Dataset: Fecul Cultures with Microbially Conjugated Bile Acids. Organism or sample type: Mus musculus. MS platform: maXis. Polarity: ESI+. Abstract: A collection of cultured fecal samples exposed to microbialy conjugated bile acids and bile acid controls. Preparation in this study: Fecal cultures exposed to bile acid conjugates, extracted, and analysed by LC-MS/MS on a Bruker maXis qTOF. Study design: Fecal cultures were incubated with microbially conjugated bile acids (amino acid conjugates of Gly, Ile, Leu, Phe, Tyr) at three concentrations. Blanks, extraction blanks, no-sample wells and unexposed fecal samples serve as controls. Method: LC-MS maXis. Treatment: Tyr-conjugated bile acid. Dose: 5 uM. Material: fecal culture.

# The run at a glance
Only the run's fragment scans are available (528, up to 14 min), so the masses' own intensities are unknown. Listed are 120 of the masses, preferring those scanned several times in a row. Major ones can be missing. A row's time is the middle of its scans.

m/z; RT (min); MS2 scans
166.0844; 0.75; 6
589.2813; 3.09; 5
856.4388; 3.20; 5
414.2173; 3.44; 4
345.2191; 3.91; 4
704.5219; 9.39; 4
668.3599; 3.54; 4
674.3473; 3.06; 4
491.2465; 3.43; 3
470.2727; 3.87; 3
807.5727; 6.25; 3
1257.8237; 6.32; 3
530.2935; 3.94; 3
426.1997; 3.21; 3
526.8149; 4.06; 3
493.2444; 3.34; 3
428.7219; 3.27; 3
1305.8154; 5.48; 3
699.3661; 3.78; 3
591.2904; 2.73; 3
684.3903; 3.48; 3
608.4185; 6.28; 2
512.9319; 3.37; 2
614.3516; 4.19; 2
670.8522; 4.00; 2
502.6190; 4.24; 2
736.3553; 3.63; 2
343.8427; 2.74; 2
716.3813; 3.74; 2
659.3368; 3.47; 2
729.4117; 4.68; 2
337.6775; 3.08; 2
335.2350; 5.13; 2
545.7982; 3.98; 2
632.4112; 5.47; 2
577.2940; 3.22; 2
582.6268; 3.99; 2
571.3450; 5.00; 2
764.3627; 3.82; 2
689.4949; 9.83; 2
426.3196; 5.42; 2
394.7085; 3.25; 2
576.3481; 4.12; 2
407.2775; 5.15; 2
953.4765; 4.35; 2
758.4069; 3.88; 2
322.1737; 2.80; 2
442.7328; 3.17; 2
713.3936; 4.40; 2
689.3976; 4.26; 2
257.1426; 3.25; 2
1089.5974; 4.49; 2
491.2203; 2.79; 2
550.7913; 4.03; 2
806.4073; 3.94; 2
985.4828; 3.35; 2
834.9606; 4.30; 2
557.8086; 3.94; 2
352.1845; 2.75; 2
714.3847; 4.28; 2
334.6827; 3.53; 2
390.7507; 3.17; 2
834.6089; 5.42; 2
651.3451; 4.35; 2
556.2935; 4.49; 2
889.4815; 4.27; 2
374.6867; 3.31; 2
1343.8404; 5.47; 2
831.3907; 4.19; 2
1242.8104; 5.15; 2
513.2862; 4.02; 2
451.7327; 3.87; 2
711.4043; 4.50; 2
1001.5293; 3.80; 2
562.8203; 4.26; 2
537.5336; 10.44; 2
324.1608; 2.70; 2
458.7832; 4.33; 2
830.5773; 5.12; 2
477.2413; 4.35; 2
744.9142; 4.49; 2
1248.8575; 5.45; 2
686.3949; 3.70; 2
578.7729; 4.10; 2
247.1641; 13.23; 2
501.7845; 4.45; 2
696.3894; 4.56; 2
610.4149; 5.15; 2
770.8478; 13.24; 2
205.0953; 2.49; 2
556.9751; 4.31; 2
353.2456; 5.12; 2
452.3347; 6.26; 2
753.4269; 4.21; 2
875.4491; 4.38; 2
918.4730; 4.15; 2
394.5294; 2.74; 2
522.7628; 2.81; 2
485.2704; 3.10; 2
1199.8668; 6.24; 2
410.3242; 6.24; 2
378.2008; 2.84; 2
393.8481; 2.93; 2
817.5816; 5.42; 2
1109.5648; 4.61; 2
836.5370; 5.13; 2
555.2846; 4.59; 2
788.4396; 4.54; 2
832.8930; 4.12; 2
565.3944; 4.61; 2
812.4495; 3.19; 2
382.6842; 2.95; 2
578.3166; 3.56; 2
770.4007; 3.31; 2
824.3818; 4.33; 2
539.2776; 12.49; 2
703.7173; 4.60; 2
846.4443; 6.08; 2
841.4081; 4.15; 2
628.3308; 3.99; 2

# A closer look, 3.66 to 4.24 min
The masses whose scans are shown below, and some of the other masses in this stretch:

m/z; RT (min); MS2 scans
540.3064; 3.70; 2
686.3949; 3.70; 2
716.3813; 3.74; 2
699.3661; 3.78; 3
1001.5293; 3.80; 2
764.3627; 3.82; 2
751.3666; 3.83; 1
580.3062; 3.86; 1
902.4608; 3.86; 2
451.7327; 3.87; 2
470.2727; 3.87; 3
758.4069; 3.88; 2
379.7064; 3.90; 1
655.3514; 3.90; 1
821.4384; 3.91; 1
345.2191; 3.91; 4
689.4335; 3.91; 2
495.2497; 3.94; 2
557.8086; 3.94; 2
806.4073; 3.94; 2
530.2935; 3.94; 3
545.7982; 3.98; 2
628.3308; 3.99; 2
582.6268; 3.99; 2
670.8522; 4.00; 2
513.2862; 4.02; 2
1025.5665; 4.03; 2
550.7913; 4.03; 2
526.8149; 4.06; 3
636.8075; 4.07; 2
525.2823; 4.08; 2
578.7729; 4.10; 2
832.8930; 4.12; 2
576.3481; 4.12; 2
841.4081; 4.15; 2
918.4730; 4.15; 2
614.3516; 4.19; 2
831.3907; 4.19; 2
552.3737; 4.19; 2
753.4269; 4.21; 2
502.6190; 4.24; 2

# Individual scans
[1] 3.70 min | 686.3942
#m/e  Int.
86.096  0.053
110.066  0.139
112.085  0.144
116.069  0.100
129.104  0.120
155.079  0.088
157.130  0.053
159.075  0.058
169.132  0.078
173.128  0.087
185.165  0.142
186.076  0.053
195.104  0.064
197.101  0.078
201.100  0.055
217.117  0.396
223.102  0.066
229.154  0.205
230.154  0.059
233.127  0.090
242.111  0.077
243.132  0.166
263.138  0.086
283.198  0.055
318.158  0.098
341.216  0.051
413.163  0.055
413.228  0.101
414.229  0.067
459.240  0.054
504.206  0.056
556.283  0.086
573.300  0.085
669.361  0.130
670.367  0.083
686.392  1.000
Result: Mass differences fit NH3 to 669.361. By mass alone: 116.069 C5H10NO2+, 86.096 C5H12N+.

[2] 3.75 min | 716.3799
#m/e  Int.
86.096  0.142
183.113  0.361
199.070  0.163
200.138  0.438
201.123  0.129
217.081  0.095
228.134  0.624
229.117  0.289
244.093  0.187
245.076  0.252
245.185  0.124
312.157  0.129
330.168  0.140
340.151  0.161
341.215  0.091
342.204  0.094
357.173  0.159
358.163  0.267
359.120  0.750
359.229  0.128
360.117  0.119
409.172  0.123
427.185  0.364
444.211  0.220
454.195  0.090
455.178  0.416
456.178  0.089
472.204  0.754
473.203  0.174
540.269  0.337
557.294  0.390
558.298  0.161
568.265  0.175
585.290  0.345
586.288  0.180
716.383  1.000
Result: Ion C31H54N7O12+, likely [M+H]+ of C31H53N7O12; structure open. Confidence 0.80.
Peak formulas, by exact mass: 716.383 C31H54N7O12+ precursor; 245.185 C12H25N2O3+; 201.123 C9H17N2O3+; 200.138 C9H18N3O2+; 183.113 C9H15N2O2+; 86.096 C5H12N+

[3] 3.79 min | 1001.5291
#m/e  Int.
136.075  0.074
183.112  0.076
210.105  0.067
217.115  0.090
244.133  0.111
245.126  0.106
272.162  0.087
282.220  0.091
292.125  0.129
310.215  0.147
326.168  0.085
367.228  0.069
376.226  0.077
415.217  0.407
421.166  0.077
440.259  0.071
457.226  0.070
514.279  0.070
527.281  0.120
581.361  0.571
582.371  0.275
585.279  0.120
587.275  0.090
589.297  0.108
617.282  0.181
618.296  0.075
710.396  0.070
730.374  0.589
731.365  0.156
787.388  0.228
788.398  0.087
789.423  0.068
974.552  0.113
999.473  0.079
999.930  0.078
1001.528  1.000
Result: Ion C47H73N10O14+, likely [M+H]+ of C47H72N10O14; structure open. This scan alone may not settle the call. Confidence 0.75.
Peak formulas, by exact mass: 1001.528 C47H73N10O14+ precursor; 183.112 C9H15N2O2+; 136.075 C8H10NO+
Chance of each structure for C47H72N10O14 [M+H]+: CC(C)CC(NC(=O)C(NC(=O)C1CCCN1C(=O)C(CCC(=O)O)NC(=O)C(CCC(N)=O)NC(=O)C(N)Cc1ccc(O)cc1)C(C)C)C(=O)NCC(=O)N1CCCC1C(=O)NC(C(=O)O)C(C)C 31%; other 69%

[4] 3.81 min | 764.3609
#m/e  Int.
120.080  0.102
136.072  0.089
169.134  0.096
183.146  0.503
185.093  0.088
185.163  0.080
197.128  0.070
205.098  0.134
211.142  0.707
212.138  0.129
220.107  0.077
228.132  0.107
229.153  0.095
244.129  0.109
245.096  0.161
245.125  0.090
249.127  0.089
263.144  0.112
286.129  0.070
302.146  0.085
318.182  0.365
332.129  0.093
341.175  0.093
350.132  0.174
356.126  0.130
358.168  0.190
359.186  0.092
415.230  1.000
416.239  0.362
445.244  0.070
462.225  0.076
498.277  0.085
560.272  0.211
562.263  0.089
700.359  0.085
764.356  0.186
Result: Tentative composition C35H54N7O10S+. Confidence 0.69.
Peak formulas, by exact mass: 764.356 C35H54N7O10S+ precursor; 229.153 C11H21N2O3+; 228.132 C10H18N3O3+; 212.138 C10H18N3O2+; 211.142 C11H19N2O2+; 197.128 C10H17N2O2+; 185.163 C10H21N2O+; 120.080 C8H10N+
Chance of each structure for C35H53N7O10S [M+H]+: CC(C)CC(NC(=O)C1CCCN1C(=O)C(CCS(C)=O)NC(=O)C(NC(=O)C(N)C(C)O)C(C)O)C(=O)NC(Cc1c[nH]c2ccccc12)C(=O)O (in silico) 11%; CCC(C)C(NC(=O)C1CCCN1C(=O)C(CCS(C)=O)NC(=O)C(NC(=O)C(N)C(C)O)C(C)O)C(=O)NC(Cc1c[nH]c2ccccc12)C(=O)O (in silico) 4%; other 85%

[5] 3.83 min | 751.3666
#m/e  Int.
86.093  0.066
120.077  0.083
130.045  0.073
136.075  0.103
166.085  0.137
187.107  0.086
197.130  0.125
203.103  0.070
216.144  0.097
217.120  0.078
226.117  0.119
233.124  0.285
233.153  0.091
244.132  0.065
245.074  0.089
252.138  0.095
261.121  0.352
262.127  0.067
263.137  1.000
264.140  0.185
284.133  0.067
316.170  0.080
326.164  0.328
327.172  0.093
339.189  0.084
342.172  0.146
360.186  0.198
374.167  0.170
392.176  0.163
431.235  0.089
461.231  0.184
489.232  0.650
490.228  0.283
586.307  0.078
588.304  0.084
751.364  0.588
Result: Tentatively CC(C)C(NC(=O)C1CCCN1C(=O)C(N)Cc1ccc(O)cc1)C(=O)NC(CCC(=O)O)C(=O)N1CCCC1C(=O)NC(Cc1ccccc1)C(=O)O or a related isomer (C38H50N6O10, [M+H]+). Confidence 0.51.
Peak formulas, by exact mass: 751.364 C38H51N6O10+ precursor; 263.137 C14H19N2O3+; 261.121 C14H17N2O3+; 252.138 C17H18NO+; 244.132 C15H18NO2+; 233.153 C15H21O2+; 226.117 C10H16N3O3+; 216.144 C8H18N5O2+; 197.130 C15H17+; 187.107 C8H15N2O3+; 166.085 C9H12NO2+; 136.075 C8H10NO+; 120.077 C3H10N3O2+

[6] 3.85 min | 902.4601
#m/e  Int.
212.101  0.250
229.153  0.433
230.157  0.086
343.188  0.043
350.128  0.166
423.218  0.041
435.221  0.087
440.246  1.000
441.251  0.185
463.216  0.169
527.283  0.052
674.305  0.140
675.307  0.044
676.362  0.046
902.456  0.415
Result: Tentatively CCC(C)C(NC(=O)C1CCCN1C(=O)C(CC(N)=O)NC(=O)C1CCCN1C(=O)C(NC(=O)C(CC(=O)O)NC(=O)C(CO)NC(=O)C(N)Cc1ccccc1)C(C)CC)C(=O)O or a related isomer (C42H63N9O13, [M+H]+). Confidence 0.50.
Peak formulas, by exact mass: 902.456 C42H64N9O13+ precursor; 229.153 C11H21N2O3+; 212.101 C9H14N3O3+
Chance of each structure for C42H63N9O13 [M+H]+: CCC(C)C(NC(=O)C1CCCN1C(=O)C(CC(N)=O)NC(=O)C1CCCN1C(=O)C(NC(=O)C(CC(=O)O)NC(=O)C(CO)NC(=O)C(N)Cc1ccccc1)C(C)CC)C(=O)O 28%; other 72%

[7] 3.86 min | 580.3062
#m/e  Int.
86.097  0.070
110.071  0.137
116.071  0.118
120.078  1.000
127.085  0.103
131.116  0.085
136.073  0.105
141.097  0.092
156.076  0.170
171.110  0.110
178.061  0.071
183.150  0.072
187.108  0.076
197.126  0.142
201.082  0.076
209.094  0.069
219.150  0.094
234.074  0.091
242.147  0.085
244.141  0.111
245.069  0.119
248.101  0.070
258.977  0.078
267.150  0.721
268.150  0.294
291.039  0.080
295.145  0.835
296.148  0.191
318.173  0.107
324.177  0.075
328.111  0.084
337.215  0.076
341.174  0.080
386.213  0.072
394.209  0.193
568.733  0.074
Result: Tentative composition C31H42N5O6+. This scan alone may not settle the call. Confidence 0.76.
Peak formulas, by exact mass: 386.213 C20H28N5O3+; 337.215 C23H29O2+; 328.111 C18H18NO5+; 318.173 C12H24N5O5+; 267.150 C10H23N2O6+; 248.101 C12H14N3O3+; 245.069 C16H9N2O+; 244.141 C14H18N3O+; 242.147 C11H20N3O3+; 209.094 C15H13O+; 197.126 C10H17N2O2+; 178.061 C8H8N3O2+; 171.110 C8H15N2O2+; 156.076 C6H10N3O2+; 136.073 C8H10NO+; 131.116 C6H15N2O+; 127.085 C6H11N2O+; 120.078 C8H10N+; 116.071 C5H10NO2+; 110.071 C5H8N3+; 86.097 C5H12N+
Chance of each structure for C31H41N5O6 [M+H]+: CC(NC(=O)C(NC(=O)C(Cc1ccccc1)NC(=O)C(N)Cc1ccccc1)C(C)C)C(=O)N1CCCC1C(=O)O 29%; CC(C)CC(N)C(=O)NCC(=O)NC(Cc1ccccc1)C(=O)NC(Cc1ccccc1)C(=O)N1CCCC1C(=O)O 3%; other 68%

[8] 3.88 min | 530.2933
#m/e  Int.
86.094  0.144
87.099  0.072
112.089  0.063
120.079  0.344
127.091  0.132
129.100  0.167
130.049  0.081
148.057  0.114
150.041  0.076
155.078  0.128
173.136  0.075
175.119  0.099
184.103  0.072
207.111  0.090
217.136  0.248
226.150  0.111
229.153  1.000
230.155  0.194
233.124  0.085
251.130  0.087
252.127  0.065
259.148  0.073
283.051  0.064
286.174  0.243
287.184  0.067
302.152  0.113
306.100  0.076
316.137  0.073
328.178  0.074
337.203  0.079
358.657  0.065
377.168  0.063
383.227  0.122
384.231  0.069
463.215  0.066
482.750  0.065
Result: Tentatively CCC(C)C(NC(=O)C1CCCN1C(=O)CNC(=O)C1CCCN1C(=O)C(N)Cc1ccccc1)C(=O)O or a related isomer (C27H39N5O6, [M+H]+). This scan alone may not settle the call. Confidence 0.52.
Peak formulas, by exact mass: 384.231 C20H34NO6+; 316.137 C15H18N5O3+; 259.148 C20H19+; 252.127 C7H18N5O5+; 251.130 C8H19N4O5+; 229.153 C11H21N2O3+; 207.111 C11H15N2O2+; 130.049 C5H8NO3+; 120.079 C8H10N+; 86.094 C5H12N+
Chance of each structure for C27H39N5O6 [M+H]+: CCC(C)C(NC(=O)C1CCCN1C(=O)CNC(=O)C1CCCN1C(=O)C(N)Cc1ccccc1)C(=O)O 33%; CC(C)CC(NC(=O)C1CCCN1C(=O)CNC(=O)C1CCCN1C(=O)C(N)Cc1ccccc1)C(=O)O (in silico) 7%; CCC(C)C(NC(=O)C1CCCN1C(=O)C(Cc1ccccc1)NC(=O)C1CCCN1C(=O)CN)C(=O)O 3%; other 57%

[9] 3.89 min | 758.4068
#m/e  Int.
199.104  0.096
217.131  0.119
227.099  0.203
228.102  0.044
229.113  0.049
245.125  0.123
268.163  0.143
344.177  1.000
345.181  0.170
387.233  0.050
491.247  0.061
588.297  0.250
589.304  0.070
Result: Ion C37H56N7O10+, likely [M+H]+ of C37H55N7O10; structure open. Confidence 0.88.
Peak formulas, by exact mass: 268.163 C13H22N3O3+; 245.125 C14H17N2O2+; 229.113 C5H17N4O6+; 217.131 C13H17N2O+
Chance of each structure for C37H55N7O10 [M+H]+: CC(NC(=O)C(N)C(C)C)C(=O)N1CCCC1C(=O)NC(Cc1ccccc1)C(=O)N1CCCC1C(=O)NC(CCC(=O)O)C(=O)NC(C(=O)O)C(C)C (in silico) 22%; other 78%

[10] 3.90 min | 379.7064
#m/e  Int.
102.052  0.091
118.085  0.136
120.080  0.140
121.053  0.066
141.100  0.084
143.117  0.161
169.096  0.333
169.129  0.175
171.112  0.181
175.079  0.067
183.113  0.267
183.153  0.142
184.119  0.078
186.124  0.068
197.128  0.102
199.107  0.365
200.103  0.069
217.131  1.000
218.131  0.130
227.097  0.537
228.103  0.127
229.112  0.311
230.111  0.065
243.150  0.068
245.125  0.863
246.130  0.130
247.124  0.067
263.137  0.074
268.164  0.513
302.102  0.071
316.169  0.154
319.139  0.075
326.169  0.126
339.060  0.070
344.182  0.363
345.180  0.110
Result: By mass alone: 118.085 C5H12NO2+, 102.052 C4H8NO2+.

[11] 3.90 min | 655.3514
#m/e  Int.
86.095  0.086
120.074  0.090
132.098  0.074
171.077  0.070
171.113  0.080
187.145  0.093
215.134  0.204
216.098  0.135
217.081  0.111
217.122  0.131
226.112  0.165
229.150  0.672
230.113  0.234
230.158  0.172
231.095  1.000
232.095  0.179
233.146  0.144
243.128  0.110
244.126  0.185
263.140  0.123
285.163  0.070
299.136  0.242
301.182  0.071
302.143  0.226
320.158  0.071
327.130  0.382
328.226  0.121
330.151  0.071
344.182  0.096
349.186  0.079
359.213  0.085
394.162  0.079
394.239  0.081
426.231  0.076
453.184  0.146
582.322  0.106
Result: Tentative composition C34H48N5O8+. The selected precursor is its M+1 isotope peak. Confidence 0.65.

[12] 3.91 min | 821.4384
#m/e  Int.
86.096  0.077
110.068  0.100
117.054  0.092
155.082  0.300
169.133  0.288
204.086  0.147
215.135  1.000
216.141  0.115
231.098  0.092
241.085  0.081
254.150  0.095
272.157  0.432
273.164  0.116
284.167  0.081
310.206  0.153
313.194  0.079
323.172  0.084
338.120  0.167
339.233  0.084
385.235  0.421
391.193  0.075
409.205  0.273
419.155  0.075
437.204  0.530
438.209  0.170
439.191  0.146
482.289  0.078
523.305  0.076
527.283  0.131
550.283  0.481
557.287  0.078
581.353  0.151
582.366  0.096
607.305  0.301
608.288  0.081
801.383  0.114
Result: Ion C38H61N8O12+, likely [M+H]+ of C38H60N8O12; structure open. This scan alone may not settle the call. Confidence 0.83.
Peak formulas, by exact mass: 310.206 C11H28N5O5+; 169.133 C9H17N2O+; 155.082 C7H11N2O2+; 117.054 C5H9O3+; 86.096 C5H12N+
Chance of each structure for C38H60N8O12 [M+H]+: CC(C)CC(NC(=O)C(NC(=O)C1CCCN1C(=O)C(CCC(=O)O)NC(=O)C1CCC(=O)N1)C(C)C)C(=O)NCC(=O)N1CCCC1C(=O)NC(C(=O)O)C(C)C (in silico) 16%; other 84%

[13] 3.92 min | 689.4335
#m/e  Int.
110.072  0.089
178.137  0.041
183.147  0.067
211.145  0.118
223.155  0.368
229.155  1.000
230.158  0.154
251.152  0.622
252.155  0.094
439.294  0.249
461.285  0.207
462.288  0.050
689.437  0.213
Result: Ion C34H57N8O7+, likely [M+H]+ of C34H56N8O7; structure open. This scan alone may not settle the call. Confidence 0.91.
Peak formulas, by exact mass: 229.155 C16H21O+; 211.145 C16H19+; 183.147 C10H19N2O+
Chance of each structure for C34H56N8O7 [M+H]+: CC(C)CC(NC(=O)C1CCCN1C(=O)C(CC(C)C)NC(=O)C1CCCN1C(=O)C(CC(C)C)NC(=O)C(N)Cc1cnc[nH]1)C(=O)O 25%; other 75%

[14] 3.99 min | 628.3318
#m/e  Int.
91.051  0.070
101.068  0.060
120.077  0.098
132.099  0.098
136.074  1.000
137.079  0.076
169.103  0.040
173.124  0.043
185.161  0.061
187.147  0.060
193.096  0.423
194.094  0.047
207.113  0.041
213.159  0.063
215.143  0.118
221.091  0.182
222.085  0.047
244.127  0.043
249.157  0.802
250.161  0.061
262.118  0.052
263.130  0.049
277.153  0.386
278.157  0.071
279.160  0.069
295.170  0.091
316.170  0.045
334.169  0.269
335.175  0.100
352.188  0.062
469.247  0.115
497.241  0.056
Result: Tentatively CC(C)CC(NC(=O)C(Cc1ccc(O)cc1)NC(=O)CNC(=O)C(CC(C)C)NC(=O)C(N)Cc1ccc(O)cc1)C(=O)O or a related isomer (C32H45N5O8, [M+H]+). Confidence 0.52. Likely class: Polypeptides.
Peak formulas, by exact mass: 497.241 C31H33N2O4+; 352.188 C22H26NO3+; 334.169 C12H24N5O6+; 263.130 C9H19N4O5+; 249.157 C14H21N2O2+; 244.127 C10H18N3O4+; 222.085 C10H12N3O3+; 221.091 C11H13N2O3+; 215.143 C15H19O+; 213.159 C11H21N2O2+; 194.094 C14H12N+; 193.096 C10H13N2O2+; 187.147 C14H19+; 136.074 C8H10NO+; 91.051 C2H7N2O2+
Chance of each structure for C32H45N5O8 [M+H]+: CC(C)CC(NC(=O)C(Cc1ccc(O)cc1)NC(=O)CNC(=O)C(CC(C)C)NC(=O)C(N)Cc1ccc(O)cc1)C(=O)O 41%; CCC(C)C(NC(=O)C(N)Cc1ccc(O)cc1)C(=O)NCC(=O)NC(Cc1ccc(O)cc1)C(=O)NC(CC(C)C)C(=O)O (in silico) 5%; other 54%

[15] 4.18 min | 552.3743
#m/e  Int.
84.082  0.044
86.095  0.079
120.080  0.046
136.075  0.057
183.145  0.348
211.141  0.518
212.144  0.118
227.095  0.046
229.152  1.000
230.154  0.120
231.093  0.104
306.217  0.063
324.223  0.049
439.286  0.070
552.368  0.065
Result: Ion C28H50N5O6+, likely [M+H]+ of C28H49N5O6; structure open. Confidence 0.77.
Peak formulas, by exact mass: 552.368 C28H50N5O6+ precursor; 439.286 C22H39N4O5+; 306.217 C17H28N3O2+; 231.093 C9H15N2O5+; 229.152 C11H21N2O3+; 227.095 C5H15N4O6+; 211.141 C11H19N2O2+; 136.075 C8H10NO+; 120.080 C8H10N+; 86.095 C5H12N+; 84.082 C5H10N+
Chance of each structure for C28H49N5O6 [M+H]+: CC(C)CC(N)C(=O)N1CCCC1C(=O)NC(CC(C)C)C(=O)N1CCCC1C(=O)NC(CC(C)C)C(=O)O 15%; CCC(C)C(N)C(=O)N1CCCC1C(=O)NC(C(=O)N1CCCC1C(=O)NC(C(=O)O)C(C)CC)C(C)CC (in silico) 3%; other 82%

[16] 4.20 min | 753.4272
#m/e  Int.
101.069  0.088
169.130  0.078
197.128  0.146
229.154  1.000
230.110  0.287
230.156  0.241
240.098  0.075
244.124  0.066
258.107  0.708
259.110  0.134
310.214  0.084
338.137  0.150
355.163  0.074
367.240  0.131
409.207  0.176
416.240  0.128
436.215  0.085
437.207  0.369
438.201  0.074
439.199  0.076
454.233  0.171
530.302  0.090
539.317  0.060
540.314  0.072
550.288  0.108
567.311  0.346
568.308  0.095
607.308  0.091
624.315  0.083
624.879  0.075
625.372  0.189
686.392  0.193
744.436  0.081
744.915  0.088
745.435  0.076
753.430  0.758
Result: By mass alone: 101.069 C4H9N2O+. Formula candidates: C33H57N10O10+ 0.11.

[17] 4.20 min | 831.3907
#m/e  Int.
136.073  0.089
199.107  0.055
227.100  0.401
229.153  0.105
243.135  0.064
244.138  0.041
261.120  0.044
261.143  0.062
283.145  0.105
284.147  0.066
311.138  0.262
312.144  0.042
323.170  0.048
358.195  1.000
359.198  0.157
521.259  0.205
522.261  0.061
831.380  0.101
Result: Tentatively CC(C)CC(NC(=O)C(CCC(=O)O)NC(=O)C1CCCN1C(=O)C(Cc1ccc(O)cc1)NC(=O)C(Cc1ccccc1)NC(=O)C(N)Cc1ccc(O)cc1)C(=O)O or a related isomer (C43H54N6O11, [M+H]+). Confidence 0.52. Likely class: Polypeptides.
Peak formulas, by exact mass: 831.380 C43H55N6O11+ precursor; 244.138 C9H18N5O3+; 229.153 C11H21N2O3+; 199.107 C9H15N2O3+; 136.073 C8H10NO+
Chance of each structure for C43H54N6O11 [M+H]+: CC(C)CC(NC(=O)C(CCC(=O)O)NC(=O)C1CCCN1C(=O)C(Cc1ccc(O)cc1)NC(=O)C(Cc1ccccc1)NC(=O)C(N)Cc1ccc(O)cc1)C(=O)O 38%; other 62%

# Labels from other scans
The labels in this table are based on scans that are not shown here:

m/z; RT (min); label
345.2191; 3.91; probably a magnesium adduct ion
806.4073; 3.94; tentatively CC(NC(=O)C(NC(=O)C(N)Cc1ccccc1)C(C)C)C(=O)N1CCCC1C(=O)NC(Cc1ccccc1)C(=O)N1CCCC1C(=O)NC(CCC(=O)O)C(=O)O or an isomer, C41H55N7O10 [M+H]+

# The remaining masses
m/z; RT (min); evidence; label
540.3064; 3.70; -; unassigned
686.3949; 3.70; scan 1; unassigned
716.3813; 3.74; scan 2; probably C31H53N7O12 [M+H]+
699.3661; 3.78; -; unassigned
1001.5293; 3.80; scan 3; probably C47H72N10O14 [M+H]+
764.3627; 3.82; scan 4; tentatively C35H54N7O10S+
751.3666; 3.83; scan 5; tentatively CC(C)C(NC(=O)C1CCCN1C(=O)C(N)Cc1ccc(O)cc1)C(=O)NC(CCC(=O)O)C(=O)N1CCCC1C(=O)NC(Cc1ccccc1)C(=O)O or an isomer, C38H50N6O10 [M+H]+
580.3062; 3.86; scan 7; tentatively C31H42N5O6+
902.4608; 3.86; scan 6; tentatively CCC(C)C(NC(=O)C1CCCN1C(=O)C(CC(N)=O)NC(=O)C1CCCN1C(=O)C(NC(=O)C(CC(=O)O)NC(=O)C(CO)NC(=O)C(N)Cc1ccccc1)C(C)CC)C(=O)O or an isomer, C42H63N9O13 [M+H]+
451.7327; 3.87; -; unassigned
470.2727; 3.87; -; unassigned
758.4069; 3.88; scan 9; probably C37H55N7O10 [M+H]+
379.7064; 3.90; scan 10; unassigned
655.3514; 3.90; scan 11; perhaps an isotope peak of C34H48N5O8+
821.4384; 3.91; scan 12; probably C38H60N8O12 [M+H]+
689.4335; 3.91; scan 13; probably C34H56N8O7 [M+H]+
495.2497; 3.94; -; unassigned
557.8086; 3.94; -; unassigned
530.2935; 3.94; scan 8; tentatively CCC(C)C(NC(=O)C1CCCN1C(=O)CNC(=O)C1CCCN1C(=O)C(N)Cc1ccccc1)C(=O)O or an isomer, C27H39N5O6 [M+H]+
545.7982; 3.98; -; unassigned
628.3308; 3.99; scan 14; tentatively CC(C)CC(NC(=O)C(Cc1ccc(O)cc1)NC(=O)CNC(=O)C(CC(C)C)NC(=O)C(N)Cc1ccc(O)cc1)C(=O)O or an isomer, C32H45N5O8 [M+H]+
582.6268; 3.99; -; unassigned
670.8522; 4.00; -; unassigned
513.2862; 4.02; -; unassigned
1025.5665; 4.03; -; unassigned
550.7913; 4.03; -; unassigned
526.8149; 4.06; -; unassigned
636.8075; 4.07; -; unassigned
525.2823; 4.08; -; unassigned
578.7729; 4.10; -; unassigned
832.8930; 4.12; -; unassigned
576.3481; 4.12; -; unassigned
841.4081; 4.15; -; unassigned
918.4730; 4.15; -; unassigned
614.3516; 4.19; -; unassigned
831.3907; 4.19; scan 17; tentatively CC(C)CC(NC(=O)C(CCC(=O)O)NC(=O)C1CCCN1C(=O)C(Cc1ccc(O)cc1)NC(=O)C(Cc1ccccc1)NC(=O)C(N)Cc1ccc(O)cc1)C(=O)O or an isomer, C43H54N6O11 [M+H]+
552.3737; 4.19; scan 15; probably C28H49N5O6 [M+H]+
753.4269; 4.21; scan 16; unassigned
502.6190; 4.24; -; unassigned